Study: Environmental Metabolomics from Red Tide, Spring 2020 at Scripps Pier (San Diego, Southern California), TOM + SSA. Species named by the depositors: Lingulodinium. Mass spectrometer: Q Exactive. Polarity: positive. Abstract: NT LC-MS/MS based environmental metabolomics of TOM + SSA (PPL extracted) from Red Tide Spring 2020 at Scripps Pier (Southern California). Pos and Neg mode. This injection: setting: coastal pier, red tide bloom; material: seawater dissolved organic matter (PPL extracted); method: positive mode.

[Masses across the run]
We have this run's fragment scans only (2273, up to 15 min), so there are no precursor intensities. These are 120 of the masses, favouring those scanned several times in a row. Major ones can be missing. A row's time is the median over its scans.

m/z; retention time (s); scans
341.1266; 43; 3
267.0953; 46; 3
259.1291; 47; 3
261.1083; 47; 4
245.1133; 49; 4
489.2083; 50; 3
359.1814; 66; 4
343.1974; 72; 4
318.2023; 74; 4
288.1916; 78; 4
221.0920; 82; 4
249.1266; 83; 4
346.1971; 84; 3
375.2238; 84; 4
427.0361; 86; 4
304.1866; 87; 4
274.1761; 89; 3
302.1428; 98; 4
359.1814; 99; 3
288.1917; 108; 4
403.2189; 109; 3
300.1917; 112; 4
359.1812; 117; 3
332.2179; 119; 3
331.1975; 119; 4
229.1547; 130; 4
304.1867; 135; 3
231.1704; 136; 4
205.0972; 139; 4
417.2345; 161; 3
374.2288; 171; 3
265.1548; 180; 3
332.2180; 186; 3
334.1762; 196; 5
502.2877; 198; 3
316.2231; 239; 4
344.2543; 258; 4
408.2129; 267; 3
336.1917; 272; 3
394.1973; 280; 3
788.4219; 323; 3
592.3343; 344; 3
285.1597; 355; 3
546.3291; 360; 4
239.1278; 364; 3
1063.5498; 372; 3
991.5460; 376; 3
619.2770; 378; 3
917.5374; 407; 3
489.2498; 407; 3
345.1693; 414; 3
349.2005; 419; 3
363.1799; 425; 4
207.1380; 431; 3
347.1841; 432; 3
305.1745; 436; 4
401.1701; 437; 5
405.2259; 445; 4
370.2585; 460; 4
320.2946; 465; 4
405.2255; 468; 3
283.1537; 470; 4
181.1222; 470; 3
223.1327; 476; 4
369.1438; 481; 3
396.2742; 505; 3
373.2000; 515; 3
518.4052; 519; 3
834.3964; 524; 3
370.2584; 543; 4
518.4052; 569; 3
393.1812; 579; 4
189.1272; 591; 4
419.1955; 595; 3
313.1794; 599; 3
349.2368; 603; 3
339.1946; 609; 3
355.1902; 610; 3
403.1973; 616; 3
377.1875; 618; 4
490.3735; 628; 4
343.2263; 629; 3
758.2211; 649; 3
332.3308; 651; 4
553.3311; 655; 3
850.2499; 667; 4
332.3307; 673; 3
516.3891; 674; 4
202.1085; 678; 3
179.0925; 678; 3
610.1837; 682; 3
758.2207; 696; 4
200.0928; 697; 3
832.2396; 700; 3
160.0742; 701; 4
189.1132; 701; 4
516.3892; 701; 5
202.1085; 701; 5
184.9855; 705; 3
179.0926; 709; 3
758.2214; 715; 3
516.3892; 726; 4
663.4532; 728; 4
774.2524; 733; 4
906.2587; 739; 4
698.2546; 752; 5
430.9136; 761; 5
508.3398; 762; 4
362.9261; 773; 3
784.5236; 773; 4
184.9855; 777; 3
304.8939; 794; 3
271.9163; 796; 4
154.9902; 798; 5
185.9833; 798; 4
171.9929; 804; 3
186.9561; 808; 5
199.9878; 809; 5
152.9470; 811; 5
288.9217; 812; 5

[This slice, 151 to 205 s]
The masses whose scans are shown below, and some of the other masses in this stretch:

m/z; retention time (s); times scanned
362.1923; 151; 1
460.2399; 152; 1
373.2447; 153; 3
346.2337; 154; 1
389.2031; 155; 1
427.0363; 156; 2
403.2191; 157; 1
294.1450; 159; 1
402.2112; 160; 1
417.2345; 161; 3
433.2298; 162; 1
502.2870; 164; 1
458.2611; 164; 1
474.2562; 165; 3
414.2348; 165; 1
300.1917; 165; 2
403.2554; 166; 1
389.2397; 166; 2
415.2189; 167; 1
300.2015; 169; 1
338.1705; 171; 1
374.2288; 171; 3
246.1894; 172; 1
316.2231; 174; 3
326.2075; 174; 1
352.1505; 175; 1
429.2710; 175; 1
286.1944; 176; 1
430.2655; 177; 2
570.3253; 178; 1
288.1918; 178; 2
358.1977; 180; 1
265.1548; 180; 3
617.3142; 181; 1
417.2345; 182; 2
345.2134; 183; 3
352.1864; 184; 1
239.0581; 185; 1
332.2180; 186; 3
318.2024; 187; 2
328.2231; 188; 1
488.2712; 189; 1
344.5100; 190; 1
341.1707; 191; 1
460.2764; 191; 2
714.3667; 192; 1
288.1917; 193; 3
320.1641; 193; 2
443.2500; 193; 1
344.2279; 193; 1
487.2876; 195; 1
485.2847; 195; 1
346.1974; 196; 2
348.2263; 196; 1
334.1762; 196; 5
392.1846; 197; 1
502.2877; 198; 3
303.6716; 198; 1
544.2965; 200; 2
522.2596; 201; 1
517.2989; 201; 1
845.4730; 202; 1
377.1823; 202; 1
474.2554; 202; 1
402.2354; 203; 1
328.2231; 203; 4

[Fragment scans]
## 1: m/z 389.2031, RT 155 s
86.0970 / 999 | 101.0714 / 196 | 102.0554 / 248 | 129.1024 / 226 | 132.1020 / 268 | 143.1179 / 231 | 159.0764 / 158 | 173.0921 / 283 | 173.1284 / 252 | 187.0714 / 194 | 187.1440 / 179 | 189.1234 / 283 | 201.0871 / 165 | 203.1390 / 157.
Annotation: Tentative composition C16H29N4O7+. Confidence 0.83.
Peak formulas, by exact mass: 86.0970 C5H12N+ | 101.0714 C4H9N2O+ | 102.0554 C4H8NO2+ | 132.1020 C6H14NO2+ | 143.1179 C7H15N2O+ | 159.0764 C6H11N2O3+ | 173.0921 C7H13N2O3+ | 173.1284 C8H17N2O2+ | 187.0714 C7H11N2O4+ | 187.1440 C9H19N2O2+ | 189.1234 C8H17N2O3+ | 201.0871 C8H13N2O4+ | 203.1390 C9H19N2O3+

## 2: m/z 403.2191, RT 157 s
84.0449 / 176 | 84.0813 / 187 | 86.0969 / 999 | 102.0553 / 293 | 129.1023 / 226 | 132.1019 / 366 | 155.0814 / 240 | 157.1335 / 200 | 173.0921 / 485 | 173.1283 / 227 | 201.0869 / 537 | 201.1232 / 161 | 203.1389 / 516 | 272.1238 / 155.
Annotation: Likely formula C17H30N4O7 ([M+H]+, ion C17H31N4O7+). Confidence 0.81.
Peak formulas, by exact mass: 84.0449 C4H6NO+ | 84.0813 C5H10N+ | 86.0969 C5H12N+ | 102.0553 C4H8NO2+ | 132.1019 C6H14NO2+ | 155.0814 C7H11N2O2+ | 157.1335 C8H17N2O+ | 173.0921 C7H13N2O3+ | 173.1283 C8H17N2O2+ | 201.0869 C8H13N2O4+ | 201.1232 C9H17N2O3+ | 203.1389 C9H19N2O3+ | 272.1238 C11H18N3O5+

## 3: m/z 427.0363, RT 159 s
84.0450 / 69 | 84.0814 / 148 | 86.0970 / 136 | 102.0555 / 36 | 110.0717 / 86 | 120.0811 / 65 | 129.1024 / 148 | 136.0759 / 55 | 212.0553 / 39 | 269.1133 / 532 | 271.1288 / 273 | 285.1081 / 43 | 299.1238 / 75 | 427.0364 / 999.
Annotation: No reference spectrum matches. No formula scored well. By mass alone: 136.0759 C8H10NO+, 110.0717 C5H8N3+, 102.0555 C4H8NO2+, 86.0970 C5H12N+, 84.0814 C5H10N+, 84.0450 C4H6NO+. Commonly read as 110.0717 (histidine immonium), 86.0970 (leucine or isoleucine immonium), 84.0814 (lysine or pipecolate immonium), though other structures fit.

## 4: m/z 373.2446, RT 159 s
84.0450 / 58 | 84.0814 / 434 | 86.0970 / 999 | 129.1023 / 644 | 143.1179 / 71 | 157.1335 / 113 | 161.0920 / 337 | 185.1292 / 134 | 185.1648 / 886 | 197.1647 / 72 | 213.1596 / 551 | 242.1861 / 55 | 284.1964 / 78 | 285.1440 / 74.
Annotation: Likely formula C17H32N4O5 ([M+H]+, ion C17H33N4O5+). Confidence 0.86.
Peak formulas, by exact mass: 84.0450 C4H6NO+ | 84.0814 C5H10N+ | 86.0970 C5H12N+ | 143.1179 C7H15N2O+ | 157.1335 C8H17N2O+ | 161.0920 C6H13N2O3+ | 185.1292 C9H17N2O2+ | 185.1648 C10H21N2O+ | 197.1647 C11H21N2O+ | 213.1596 C11H21N2O2+ | 242.1861 C12H24N3O2+

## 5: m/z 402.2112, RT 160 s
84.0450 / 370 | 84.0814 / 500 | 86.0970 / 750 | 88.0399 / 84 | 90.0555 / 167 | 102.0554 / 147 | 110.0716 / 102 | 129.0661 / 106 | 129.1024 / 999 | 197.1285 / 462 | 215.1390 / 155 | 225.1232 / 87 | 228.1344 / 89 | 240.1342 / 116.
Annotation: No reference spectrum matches. No formula scored well. By mass alone: 129.0661 C5H9N2O2+, 110.0716 C5H8N3+, 102.0554 C4H8NO2+, 90.0555 C3H8NO2+, 88.0399 C3H6NO2+, 86.0970 C5H12N+, 84.0814 C5H10N+, 84.0450 C4H6NO+. Commonly read as 86.0970 (leucine or isoleucine immonium), 84.0814 (lysine or pipecolate immonium), 84.0450 (glutamate or glutamine fragment), though other structures fit.

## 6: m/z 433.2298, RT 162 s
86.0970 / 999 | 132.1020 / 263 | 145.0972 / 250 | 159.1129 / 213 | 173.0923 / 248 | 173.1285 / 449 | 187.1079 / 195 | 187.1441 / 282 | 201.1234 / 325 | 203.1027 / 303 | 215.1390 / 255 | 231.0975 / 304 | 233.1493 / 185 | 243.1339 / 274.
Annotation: Likely formula C18H32N4O8 ([M+H]+, ion C18H33N4O8+). Confidence 0.77.
Peak formulas, by exact mass: 86.0970 C5H12N+ | 132.1020 C6H14NO2+ | 145.0972 C6H13N2O2+ | 159.1129 C7H15N2O2+ | 173.0923 C7H13N2O3+ | 173.1285 C8H17N2O2+ | 187.1079 C8H15N2O3+ | 187.1441 C9H19N2O2+ | 201.1234 C9H17N2O3+ | 203.1027 C8H15N2O4+ | 215.1390 C10H19N2O3+ | 231.0975 C9H15N2O5+ | 233.1493 C10H21N2O4+ | 243.1339 C11H19N2O4+

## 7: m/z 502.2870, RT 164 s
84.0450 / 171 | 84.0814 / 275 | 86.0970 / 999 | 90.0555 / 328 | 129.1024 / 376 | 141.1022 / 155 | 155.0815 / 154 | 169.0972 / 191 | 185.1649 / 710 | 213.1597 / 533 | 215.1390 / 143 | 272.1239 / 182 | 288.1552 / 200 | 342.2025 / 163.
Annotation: Likely formula C22H39N5O8 ([M+H]+, ion C22H40N5O8+). A better scan would help confirm this. Confidence 0.79.
Peak formulas, by exact mass: 84.0450 C4H6NO+ | 84.0814 C5H10N+ | 86.0970 C5H12N+ | 90.0555 C3H8NO2+ | 141.1022 C7H13N2O+ | 155.0815 C7H11N2O2+ | 169.0972 C8H13N2O2+ | 185.1649 C10H21N2O+ | 213.1597 C11H21N2O2+ | 215.1390 C10H19N2O3+ | 272.1239 C11H18N3O5+ | 288.1552 C12H22N3O5+ | 342.2025 C16H28N3O5+

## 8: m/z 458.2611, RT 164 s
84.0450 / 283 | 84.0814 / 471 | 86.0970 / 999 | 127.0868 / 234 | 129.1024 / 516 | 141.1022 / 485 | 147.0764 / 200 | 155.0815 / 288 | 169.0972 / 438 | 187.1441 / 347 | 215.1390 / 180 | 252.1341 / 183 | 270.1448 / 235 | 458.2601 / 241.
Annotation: Likely formula C20H35N5O7 ([M+H]+, ion C20H36N5O7+). Confidence 0.77.
Peak formulas, by exact mass: 84.0450 C4H6NO+ | 84.0814 C5H10N+ | 86.0970 C5H12N+ | 127.0868 C6H11N2O+ | 141.1022 C7H13N2O+ | 147.0764 C5H11N2O3+ | 155.0815 C7H11N2O2+ | 169.0972 C8H13N2O2+ | 187.1441 C9H19N2O2+ | 215.1390 C10H19N2O3+ | 252.1341 C12H18N3O3+ | 270.1448 C12H20N3O4+ | 458.2601 precursor

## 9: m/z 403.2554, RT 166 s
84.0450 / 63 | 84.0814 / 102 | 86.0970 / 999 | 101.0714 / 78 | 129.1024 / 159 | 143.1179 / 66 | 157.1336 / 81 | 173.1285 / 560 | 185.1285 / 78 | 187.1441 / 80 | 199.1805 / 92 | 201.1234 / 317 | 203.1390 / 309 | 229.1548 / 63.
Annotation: Tentative composition C18H35N4O6+. Confidence 0.60.
Peak formulas, by exact mass: 84.0450 C4H6NO+ | 84.0814 C5H10N+ | 86.0970 C5H12N+ | 101.0714 C4H9N2O+ | 143.1179 C7H15N2O+ | 157.1336 C8H17N2O+ | 173.1285 C8H17N2O2+ | 185.1285 C9H17N2O2+ | 187.1441 C9H19N2O2+ | 199.1805 C11H23N2O+ | 201.1234 C9H17N2O3+ | 203.1390 C9H19N2O3+ | 229.1548 C11H21N2O3+

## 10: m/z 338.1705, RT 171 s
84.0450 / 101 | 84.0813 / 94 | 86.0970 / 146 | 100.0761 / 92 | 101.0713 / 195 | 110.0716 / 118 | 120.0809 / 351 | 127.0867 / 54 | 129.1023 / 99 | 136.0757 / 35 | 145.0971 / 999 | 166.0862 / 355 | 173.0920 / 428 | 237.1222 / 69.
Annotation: [M+H]+ of C16H23N3O5; a weak lead is Thr-Ala-Phe, CC(NC(=O)C(N)C(C)O)C(=O)NC(Cc1ccccc1)C(=O)O or something close to it. Confidence 0.52.
Peak formulas, by exact mass: 84.0450 C4H6NO+ | 84.0813 C5H10N+ | 86.0970 C5H12N+ | 100.0761 C5H10NO+ | 101.0713 C4H9N2O+ | 110.0716 C5H8N3+ | 127.0867 C6H11N2O+ | 145.0971 C6H13N2O2+ | 166.0862 C9H12NO2+ | 173.0920 C7H13N2O3+
Candidates for C16H23N3O5 [M+H]+, with the chance of each: Thr-Ala-Phe, CC(NC(=O)C(N)C(C)O)C(=O)NC(Cc1ccccc1)C(=O)O, p=0.27 | Ala-Thr-Phe, CC(N)C(=O)NC(C(=O)NC(Cc1ccccc1)C(=O)O)C(C)O, p=0.05 | something else, p=0.68

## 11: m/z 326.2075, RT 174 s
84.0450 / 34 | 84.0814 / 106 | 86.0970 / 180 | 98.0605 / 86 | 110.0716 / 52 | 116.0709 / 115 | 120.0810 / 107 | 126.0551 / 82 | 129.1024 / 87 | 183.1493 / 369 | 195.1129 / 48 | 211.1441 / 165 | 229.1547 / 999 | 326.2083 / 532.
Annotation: Likely formula C16H27N3O4 ([M+H]+, ion C16H28N3O4+). Confidence 0.95. Class: Polypeptides.
Peak formulas, by exact mass: 84.0814 C5H10N+ | 86.0970 C5H12N+ | 98.0605 C5H8NO+ | 110.0716 C5H8N3+ | 116.0709 C5H10NO2+ | 126.0551 C6H8NO2+ | 183.1493 C10H19N2O+ | 195.1129 C10H15N2O2+ | 211.1441 C11H19N2O2+ | 229.1547 C11H21N2O3+ (loss of C5H7NO) | 326.2083 precursor
Candidates for C16H27N3O4 [M+H]+, with the chance of each: Pro-Ile-Pro, CCC(C)C(NC(=O)C1CCCN1)C(=O)N1CCCC1C(=O)O, p=0.20 | Pro-Pro-Ile, CCC(C)C(NC(=O)C1CCCN1C(=O)C1CCCN1)C(=O)O, p=0.11 | Pro-Leu-Pro, CC(C)CC(NC(=O)C1CCCN1)C(=O)N1CCCC1C(=O)O, p=0.08 | Pro-Pro-Leu, CC(C)CC(NC(=O)C1CCCN1C(=O)C1CCCN1)C(=O)O, p=0.05 | something else, p=0.56

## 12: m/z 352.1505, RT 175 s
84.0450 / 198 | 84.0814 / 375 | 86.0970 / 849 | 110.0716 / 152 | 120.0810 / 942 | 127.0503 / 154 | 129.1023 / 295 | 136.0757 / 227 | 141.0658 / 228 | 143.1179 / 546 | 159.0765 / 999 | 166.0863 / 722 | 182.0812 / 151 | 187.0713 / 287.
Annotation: [M+H]+ of C16H21N3O6; a weak lead is Asp-Ala-Phe, CC(NC(=O)C(N)CC(=O)O)C(=O)NC(Cc1ccccc1)C(=O)O or something close to it. Confidence 0.61. Class: Polypeptides.
Peak formulas, by exact mass: 84.0450 C4H6NO+ | 84.0814 C5H10N+ | 86.0970 C5H12N+ | 110.0716 C5H8N3+ | 127.0503 C5H7N2O2+ | 136.0757 C8H10NO+ | 141.0658 C6H9N2O2+ | 143.1179 C7H15N2O+ | 159.0765 C6H11N2O3+ | 166.0863 C9H12NO2+ | 182.0812 C9H12NO3+ | 187.0713 C7H11N2O4+

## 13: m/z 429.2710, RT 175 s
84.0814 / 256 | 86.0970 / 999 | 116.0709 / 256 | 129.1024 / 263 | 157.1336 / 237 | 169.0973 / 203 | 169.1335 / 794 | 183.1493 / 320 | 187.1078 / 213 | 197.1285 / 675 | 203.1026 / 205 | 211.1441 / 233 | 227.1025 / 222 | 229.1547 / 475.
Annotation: Tentative composition C20H37N4O6+. Confidence 0.60.
Peak formulas, by exact mass: 84.0814 C5H10N+ | 86.0970 C5H12N+ | 116.0709 C5H10NO2+ | 157.1336 C8H17N2O+ | 169.0973 C8H13N2O2+ | 169.1335 C9H17N2O+ | 183.1493 C10H19N2O+ | 187.1078 C8H15N2O3+ | 197.1285 C10H17N2O2+ | 203.1026 C8H15N2O4+ | 211.1441 C11H19N2O2+ | 227.1025 C10H15N2O4+ | 229.1547 C11H21N2O3+

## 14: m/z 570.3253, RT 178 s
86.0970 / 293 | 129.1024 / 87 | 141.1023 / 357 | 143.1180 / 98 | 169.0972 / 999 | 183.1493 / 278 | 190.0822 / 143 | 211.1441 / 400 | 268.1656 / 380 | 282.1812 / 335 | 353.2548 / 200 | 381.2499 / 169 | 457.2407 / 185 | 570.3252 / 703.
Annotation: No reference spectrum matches. No formula scored well. By mass alone: 169.0972 C8H13N2O2+, 143.1180 C7H15N2O+, 141.1023 C7H13N2O+, 86.0970 C5H12N+. Commonly read as 86.0970 (leucine or isoleucine immonium), though other structures fit.

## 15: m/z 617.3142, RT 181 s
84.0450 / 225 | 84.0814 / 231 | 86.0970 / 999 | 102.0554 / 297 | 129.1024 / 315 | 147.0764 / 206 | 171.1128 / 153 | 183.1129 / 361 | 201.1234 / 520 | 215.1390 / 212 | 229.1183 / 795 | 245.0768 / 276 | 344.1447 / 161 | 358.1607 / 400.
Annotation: Tentative composition C26H45N6O11+. The call may need more than this one scan. Confidence 0.72.
Peak formulas, by exact mass: 84.0450 C4H6NO+ | 84.0814 C5H10N+ | 86.0970 C5H12N+ | 102.0554 C4H8NO2+ | 147.0764 C5H11N2O3+ | 171.1128 C8H15N2O2+ | 183.1129 C9H15N2O2+ | 201.1234 C9H17N2O3+ | 215.1390 C10H19N2O3+ | 229.1183 C10H17N2O4+ | 245.0768 C9H13N2O6+ | 358.1607 C15H24N3O7+

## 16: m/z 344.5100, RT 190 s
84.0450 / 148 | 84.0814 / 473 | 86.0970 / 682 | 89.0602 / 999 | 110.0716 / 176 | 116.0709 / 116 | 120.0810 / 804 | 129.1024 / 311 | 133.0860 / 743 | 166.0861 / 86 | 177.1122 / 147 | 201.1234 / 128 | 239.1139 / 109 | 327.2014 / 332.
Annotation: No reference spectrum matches. No formula scored well. By mass alone: 133.0860 C6H13O3+, 116.0709 C5H10NO2+, 110.0716 C5H8N3+, 89.0602 C4H9O2+, 86.0970 C5H12N+, 84.0814 C5H10N+, 84.0450 C4H6NO+. Commonly read as 133.0860 (polyethylene glycol unit), 110.0716 (histidine immonium), 89.0602 (polyethylene glycol unit), though other structures fit.

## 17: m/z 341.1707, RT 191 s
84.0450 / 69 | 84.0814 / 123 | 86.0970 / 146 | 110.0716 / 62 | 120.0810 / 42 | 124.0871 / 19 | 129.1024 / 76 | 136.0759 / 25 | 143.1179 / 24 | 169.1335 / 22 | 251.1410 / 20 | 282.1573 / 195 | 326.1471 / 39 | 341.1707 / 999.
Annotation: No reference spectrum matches. Candidate ion formulas, none certain: C16H25N2O6+, score 0.87. The first would be C16H24N2O6 as [M+H]+. Assuming C16H25N2O6+: peaks explained: 169.1335 C9H17N2O+, 143.1179 C7H15N2O+, 136.0759 C8H10NO+, 86.0970 C5H12N+, 84.0814 C5H10N+, 84.0450 C4H6NO+.

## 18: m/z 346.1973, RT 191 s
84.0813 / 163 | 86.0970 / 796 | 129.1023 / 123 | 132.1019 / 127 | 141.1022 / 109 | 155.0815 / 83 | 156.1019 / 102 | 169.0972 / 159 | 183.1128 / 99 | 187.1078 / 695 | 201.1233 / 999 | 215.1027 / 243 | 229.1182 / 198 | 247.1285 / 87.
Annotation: [M+H]+ of C15H27N3O6; a weak lead is Leu-Asp-Val, CC(C)CC(N)C(=O)NC(CC(=O)O)C(=O)NC(C(=O)O)C(C)C or something close to it. Confidence 0.51.
Peak formulas, by exact mass: 84.0813 C5H10N+ | 86.0970 C5H12N+ | 132.1019 C6H14NO2+ | 141.1022 C7H13N2O+ | 155.0815 C7H11N2O2+ | 156.1019 C8H14NO2+ | 169.0972 C8H13N2O2+ | 183.1128 C9H15N2O2+ | 187.1078 C8H15N2O3+ | 201.1233 C9H17N2O3+ | 215.1027 C9H15N2O4+ | 229.1182 C10H17N2O4+ | 247.1285 C10H19N2O5+ (loss of C5H9NO)

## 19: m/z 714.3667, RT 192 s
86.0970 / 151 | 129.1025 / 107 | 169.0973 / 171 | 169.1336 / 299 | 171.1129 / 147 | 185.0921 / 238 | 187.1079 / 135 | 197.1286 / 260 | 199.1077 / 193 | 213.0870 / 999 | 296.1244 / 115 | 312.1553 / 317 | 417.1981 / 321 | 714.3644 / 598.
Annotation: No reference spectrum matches. No formula scored well. By mass alone: 171.1129 C8H15N2O2+, 169.1336 C9H17N2O+, 169.0973 C8H13N2O2+, 86.0970 C5H12N+. Commonly read as 86.0970 (leucine or isoleucine immonium), though other structures fit.

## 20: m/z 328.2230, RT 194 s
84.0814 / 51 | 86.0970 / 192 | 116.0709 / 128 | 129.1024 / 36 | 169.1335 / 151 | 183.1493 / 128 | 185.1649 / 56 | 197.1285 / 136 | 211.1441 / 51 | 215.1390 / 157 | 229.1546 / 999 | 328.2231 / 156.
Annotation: Likely formula C16H29N3O4 ([M+H]+, ion C16H30N3O4+). Confidence 0.98.
Peak formulas, by exact mass: 84.0814 C5H10N+ | 86.0970 C5H12N+ | 116.0709 C5H10NO2+ | 169.1335 C9H17N2O+ | 183.1493 C10H19N2O+ | 185.1649 C10H21N2O+ | 197.1285 C10H17N2O2+ | 211.1441 C11H19N2O2+ | 215.1390 C10H19N2O3+ | 229.1546 C11H21N2O3+ (loss of C5H9NO) | 328.2231 precursor
Candidates for C16H29N3O4 [M+H]+, with the chance of each: CCC(C)C(NC(=O)C1CCCN1C(=O)C(N)C(C)C)C(=O)O, p=0.24 | Diprotin B, CC(C)CC(NC(=O)C1CCCN1C(=O)C(N)C(C)C)C(=O)O, p=0.17 | Ile-Pro-Val, CCC(C)C(N)C(=O)N1CCCC1C(=O)NC(C(=O)O)C(C)C, p=0.07 | something else, p=0.52

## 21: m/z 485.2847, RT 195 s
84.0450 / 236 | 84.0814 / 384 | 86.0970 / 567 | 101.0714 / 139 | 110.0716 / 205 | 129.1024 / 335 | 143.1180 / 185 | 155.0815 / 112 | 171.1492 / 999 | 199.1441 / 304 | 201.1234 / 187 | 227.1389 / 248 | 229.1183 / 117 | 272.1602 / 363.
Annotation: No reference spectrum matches. Candidate ion formulas, none certain: C24H41N2O8+, score 0.37. By mass alone: 171.1492 C9H19N2O+, 155.0815 C7H11N2O2+, 143.1180 C7H15N2O+, 110.0716 C5H8N3+, 101.0714 C4H9N2O+, 86.0970 C5H12N+, 84.0814 C5H10N+, 84.0450 C4H6NO+. Commonly read as 110.0716 (histidine immonium), 86.0970 (leucine or isoleucine immonium), 84.0814 (lysine or pipecolate immonium), though other structures fit.

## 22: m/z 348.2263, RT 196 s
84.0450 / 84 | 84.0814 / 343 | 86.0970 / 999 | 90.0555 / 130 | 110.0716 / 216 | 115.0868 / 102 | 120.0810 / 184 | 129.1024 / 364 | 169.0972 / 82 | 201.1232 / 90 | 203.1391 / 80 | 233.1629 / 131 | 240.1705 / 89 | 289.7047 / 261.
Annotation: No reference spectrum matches. No formula scored well. By mass alone: 169.0972 C8H13N2O2+, 115.0868 C5H11N2O+, 110.0716 C5H8N3+, 90.0555 C3H8NO2+, 86.0970 C5H12N+, 84.0814 C5H10N+, 84.0450 C4H6NO+. Commonly read as 110.0716 (histidine immonium), 86.0970 (leucine or isoleucine immonium), 84.0814 (lysine or pipecolate immonium), though other structures fit.

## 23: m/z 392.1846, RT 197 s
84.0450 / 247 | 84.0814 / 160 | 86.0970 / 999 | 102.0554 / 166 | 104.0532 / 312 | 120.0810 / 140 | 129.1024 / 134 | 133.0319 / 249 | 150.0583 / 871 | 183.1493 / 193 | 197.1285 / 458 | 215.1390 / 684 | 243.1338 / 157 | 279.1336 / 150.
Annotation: [M+H]+ of C16H29N3O6S; a weak lead is Glu-Leu-Met, CSCCC(NC(=O)C(CC(C)C)NC(=O)C(N)CCC(=O)O)C(=O)O or something close to it. Confidence 0.52. Class: Polypeptides.
Peak formulas, by exact mass: 84.0450 C4H6NO+ | 84.0814 C5H10N+ | 86.0970 C5H12N+ | 102.0554 C4H8NO2+ | 104.0532 C4H10NS+ | 133.0319 C5H9O2S+ | 150.0583 C5H12NO2S+ | 183.1493 C10H19N2O+ | 197.1285 C10H17N2O2+ | 215.1390 C10H19N2O3+ | 243.1338 C11H19N2O4+ | 279.1336 C14H19N2O4+
Candidates for C16H29N3O6S [M+H]+, with the chance of each: Glu-Leu-Met, CSCCC(NC(=O)C(CC(C)C)NC(=O)C(N)CCC(=O)O)C(=O)O, p=0.41 | something else, p=0.59

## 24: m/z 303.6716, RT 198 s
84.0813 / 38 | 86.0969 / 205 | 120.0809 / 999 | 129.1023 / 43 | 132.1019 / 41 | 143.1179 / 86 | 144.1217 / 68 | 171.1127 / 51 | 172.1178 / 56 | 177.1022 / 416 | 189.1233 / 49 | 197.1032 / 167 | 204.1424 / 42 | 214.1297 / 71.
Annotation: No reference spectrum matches. No formula scored well. By mass alone: 86.0969 C5H12N+. Commonly read as 86.0969 (leucine or isoleucine immonium), though other structures fit.

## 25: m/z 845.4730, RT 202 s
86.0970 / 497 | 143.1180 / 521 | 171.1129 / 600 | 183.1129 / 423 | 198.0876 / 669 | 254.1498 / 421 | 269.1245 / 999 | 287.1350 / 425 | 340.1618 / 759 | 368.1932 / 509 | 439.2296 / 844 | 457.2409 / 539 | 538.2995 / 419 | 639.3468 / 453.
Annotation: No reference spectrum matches. No formula scored well. By mass alone: 171.1129 C8H15N2O2+, 143.1180 C7H15N2O+, 86.0970 C5H12N+. Commonly read as 86.0970 (leucine or isoleucine immonium), though other structures fit.

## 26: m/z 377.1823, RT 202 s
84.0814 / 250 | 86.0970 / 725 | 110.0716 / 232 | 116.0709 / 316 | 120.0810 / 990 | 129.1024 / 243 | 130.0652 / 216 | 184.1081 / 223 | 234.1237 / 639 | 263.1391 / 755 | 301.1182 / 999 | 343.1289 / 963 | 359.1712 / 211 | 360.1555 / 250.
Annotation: [M+H]+ of C18H24N4O5; a weak lead is Asn-Pro-Phe, NC(=O)CC(N)C(=O)N1CCCC1C(=O)NC(Cc1ccccc1)C(=O)O or something close to it. Confidence 0.56.
Peak formulas, by exact mass: 84.0814 C5H10N+ | 86.0970 C5H12N+ | 110.0716 C5H8N3+ | 116.0709 C5H10NO2+ | 130.0652 C9H8N+ | 184.1081 C8H14N3O2+ | 234.1237 C12H16N3O2+ | 263.1391 C14H19N2O3+ | 301.1182 C16H17N2O4+ (loss of C2H8N2O) | 359.1712 C18H23N4O4+ (loss of H2O) | 360.1555 C18H22N3O5+ (loss of NH3)

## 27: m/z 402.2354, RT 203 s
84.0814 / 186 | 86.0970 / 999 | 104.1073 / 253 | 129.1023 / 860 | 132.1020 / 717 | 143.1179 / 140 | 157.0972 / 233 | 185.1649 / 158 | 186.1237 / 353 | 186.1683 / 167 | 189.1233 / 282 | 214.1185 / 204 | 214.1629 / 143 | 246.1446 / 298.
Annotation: Likely formula C17H31N5O6 ([M+H]+, ion C17H32N5O6+). Confidence 0.82.
Peak formulas, by exact mass: 84.0814 C5H10N+ | 86.0970 C5H12N+ | 104.1073 C5H14NO+ | 132.1020 C6H14NO2+ | 143.1179 C7H15N2O+ | 157.0972 C7H13N2O2+ | 185.1649 C10H21N2O+ | 186.1237 C8H16N3O2+ | 189.1233 C8H17N2O3+ | 214.1185 C9H16N3O3+ | 246.1446 C10H20N3O4+

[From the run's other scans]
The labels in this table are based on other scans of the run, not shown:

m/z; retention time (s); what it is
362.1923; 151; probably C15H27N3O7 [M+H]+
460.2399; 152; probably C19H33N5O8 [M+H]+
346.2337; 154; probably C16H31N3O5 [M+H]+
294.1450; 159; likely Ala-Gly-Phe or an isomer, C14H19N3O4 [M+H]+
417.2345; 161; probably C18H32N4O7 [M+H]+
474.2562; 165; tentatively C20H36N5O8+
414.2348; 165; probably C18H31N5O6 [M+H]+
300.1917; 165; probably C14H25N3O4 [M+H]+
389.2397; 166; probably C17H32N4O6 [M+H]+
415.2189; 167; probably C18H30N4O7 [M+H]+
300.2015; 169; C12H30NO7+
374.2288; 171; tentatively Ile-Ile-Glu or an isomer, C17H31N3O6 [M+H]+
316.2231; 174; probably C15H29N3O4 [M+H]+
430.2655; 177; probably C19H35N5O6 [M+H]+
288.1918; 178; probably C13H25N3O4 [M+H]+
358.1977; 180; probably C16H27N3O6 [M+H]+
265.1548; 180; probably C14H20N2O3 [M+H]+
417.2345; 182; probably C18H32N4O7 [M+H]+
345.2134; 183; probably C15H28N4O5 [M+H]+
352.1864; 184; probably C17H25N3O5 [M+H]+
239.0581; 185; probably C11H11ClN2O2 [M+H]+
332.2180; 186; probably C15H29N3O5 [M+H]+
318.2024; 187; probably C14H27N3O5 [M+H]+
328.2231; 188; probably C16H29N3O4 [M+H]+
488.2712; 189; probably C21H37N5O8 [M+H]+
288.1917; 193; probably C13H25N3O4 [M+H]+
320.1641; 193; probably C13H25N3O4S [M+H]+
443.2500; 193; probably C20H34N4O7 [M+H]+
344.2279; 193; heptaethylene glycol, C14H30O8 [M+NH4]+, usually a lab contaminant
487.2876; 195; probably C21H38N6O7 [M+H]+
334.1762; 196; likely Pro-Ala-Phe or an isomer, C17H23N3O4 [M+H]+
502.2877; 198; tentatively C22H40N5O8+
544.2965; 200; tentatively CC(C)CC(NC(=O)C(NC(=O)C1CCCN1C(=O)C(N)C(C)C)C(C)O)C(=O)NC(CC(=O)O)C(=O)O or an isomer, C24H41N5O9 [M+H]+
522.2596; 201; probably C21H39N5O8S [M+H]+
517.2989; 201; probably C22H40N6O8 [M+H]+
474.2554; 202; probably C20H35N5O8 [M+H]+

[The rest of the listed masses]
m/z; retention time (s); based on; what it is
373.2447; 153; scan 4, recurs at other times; probably C17H32N4O5 [M+H]+ (perhaps background, or a peak's tail)
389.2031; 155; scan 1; tentatively C16H29N4O7+
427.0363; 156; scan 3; unlabelled
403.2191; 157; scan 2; probably C17H30N4O7 [M+H]+
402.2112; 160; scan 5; unlabelled
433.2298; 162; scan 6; probably C18H32N4O8 [M+H]+
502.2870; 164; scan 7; probably C22H39N5O8 [M+H]+
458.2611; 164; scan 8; probably C20H35N5O7 [M+H]+
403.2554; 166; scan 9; tentatively C18H35N4O6+
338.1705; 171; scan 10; tentatively Thr-Ala-Phe or an isomer, C16H23N3O5 [M+H]+
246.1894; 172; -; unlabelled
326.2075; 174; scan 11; probably C16H27N3O4 [M+H]+
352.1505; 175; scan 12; tentatively Asp-Ala-Phe or an isomer, C16H21N3O6 [M+H]+
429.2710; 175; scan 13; tentatively C20H37N4O6+
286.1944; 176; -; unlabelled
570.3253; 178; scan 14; unlabelled
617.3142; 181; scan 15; tentatively C26H45N6O11+
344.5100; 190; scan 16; unlabelled
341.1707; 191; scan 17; unlabelled
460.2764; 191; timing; probably [M+NH4]+ of the molecule that gives 443.2500 (C20H34N4O7)
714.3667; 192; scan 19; unlabelled
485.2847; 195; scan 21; unlabelled
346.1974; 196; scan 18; tentatively Leu-Asp-Val or an isomer, C15H27N3O6 [M+H]+
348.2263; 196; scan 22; unlabelled
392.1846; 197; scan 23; tentatively Glu-Leu-Met or an isomer, C16H29N3O6S [M+H]+
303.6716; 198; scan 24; unlabelled
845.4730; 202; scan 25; unlabelled
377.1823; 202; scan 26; tentatively Asn-Pro-Phe or an isomer, C18H24N4O5 [M+H]+
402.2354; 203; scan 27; probably C17H31N5O6 [M+H]+
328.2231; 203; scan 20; probably C16H29N3O4 [M+H]+

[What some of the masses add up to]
- At 193 s, 2 masses probably come from one molecule, C20H34N4O7: 443.2500 [M+H]+ and 460.2764 [M+NH4]+.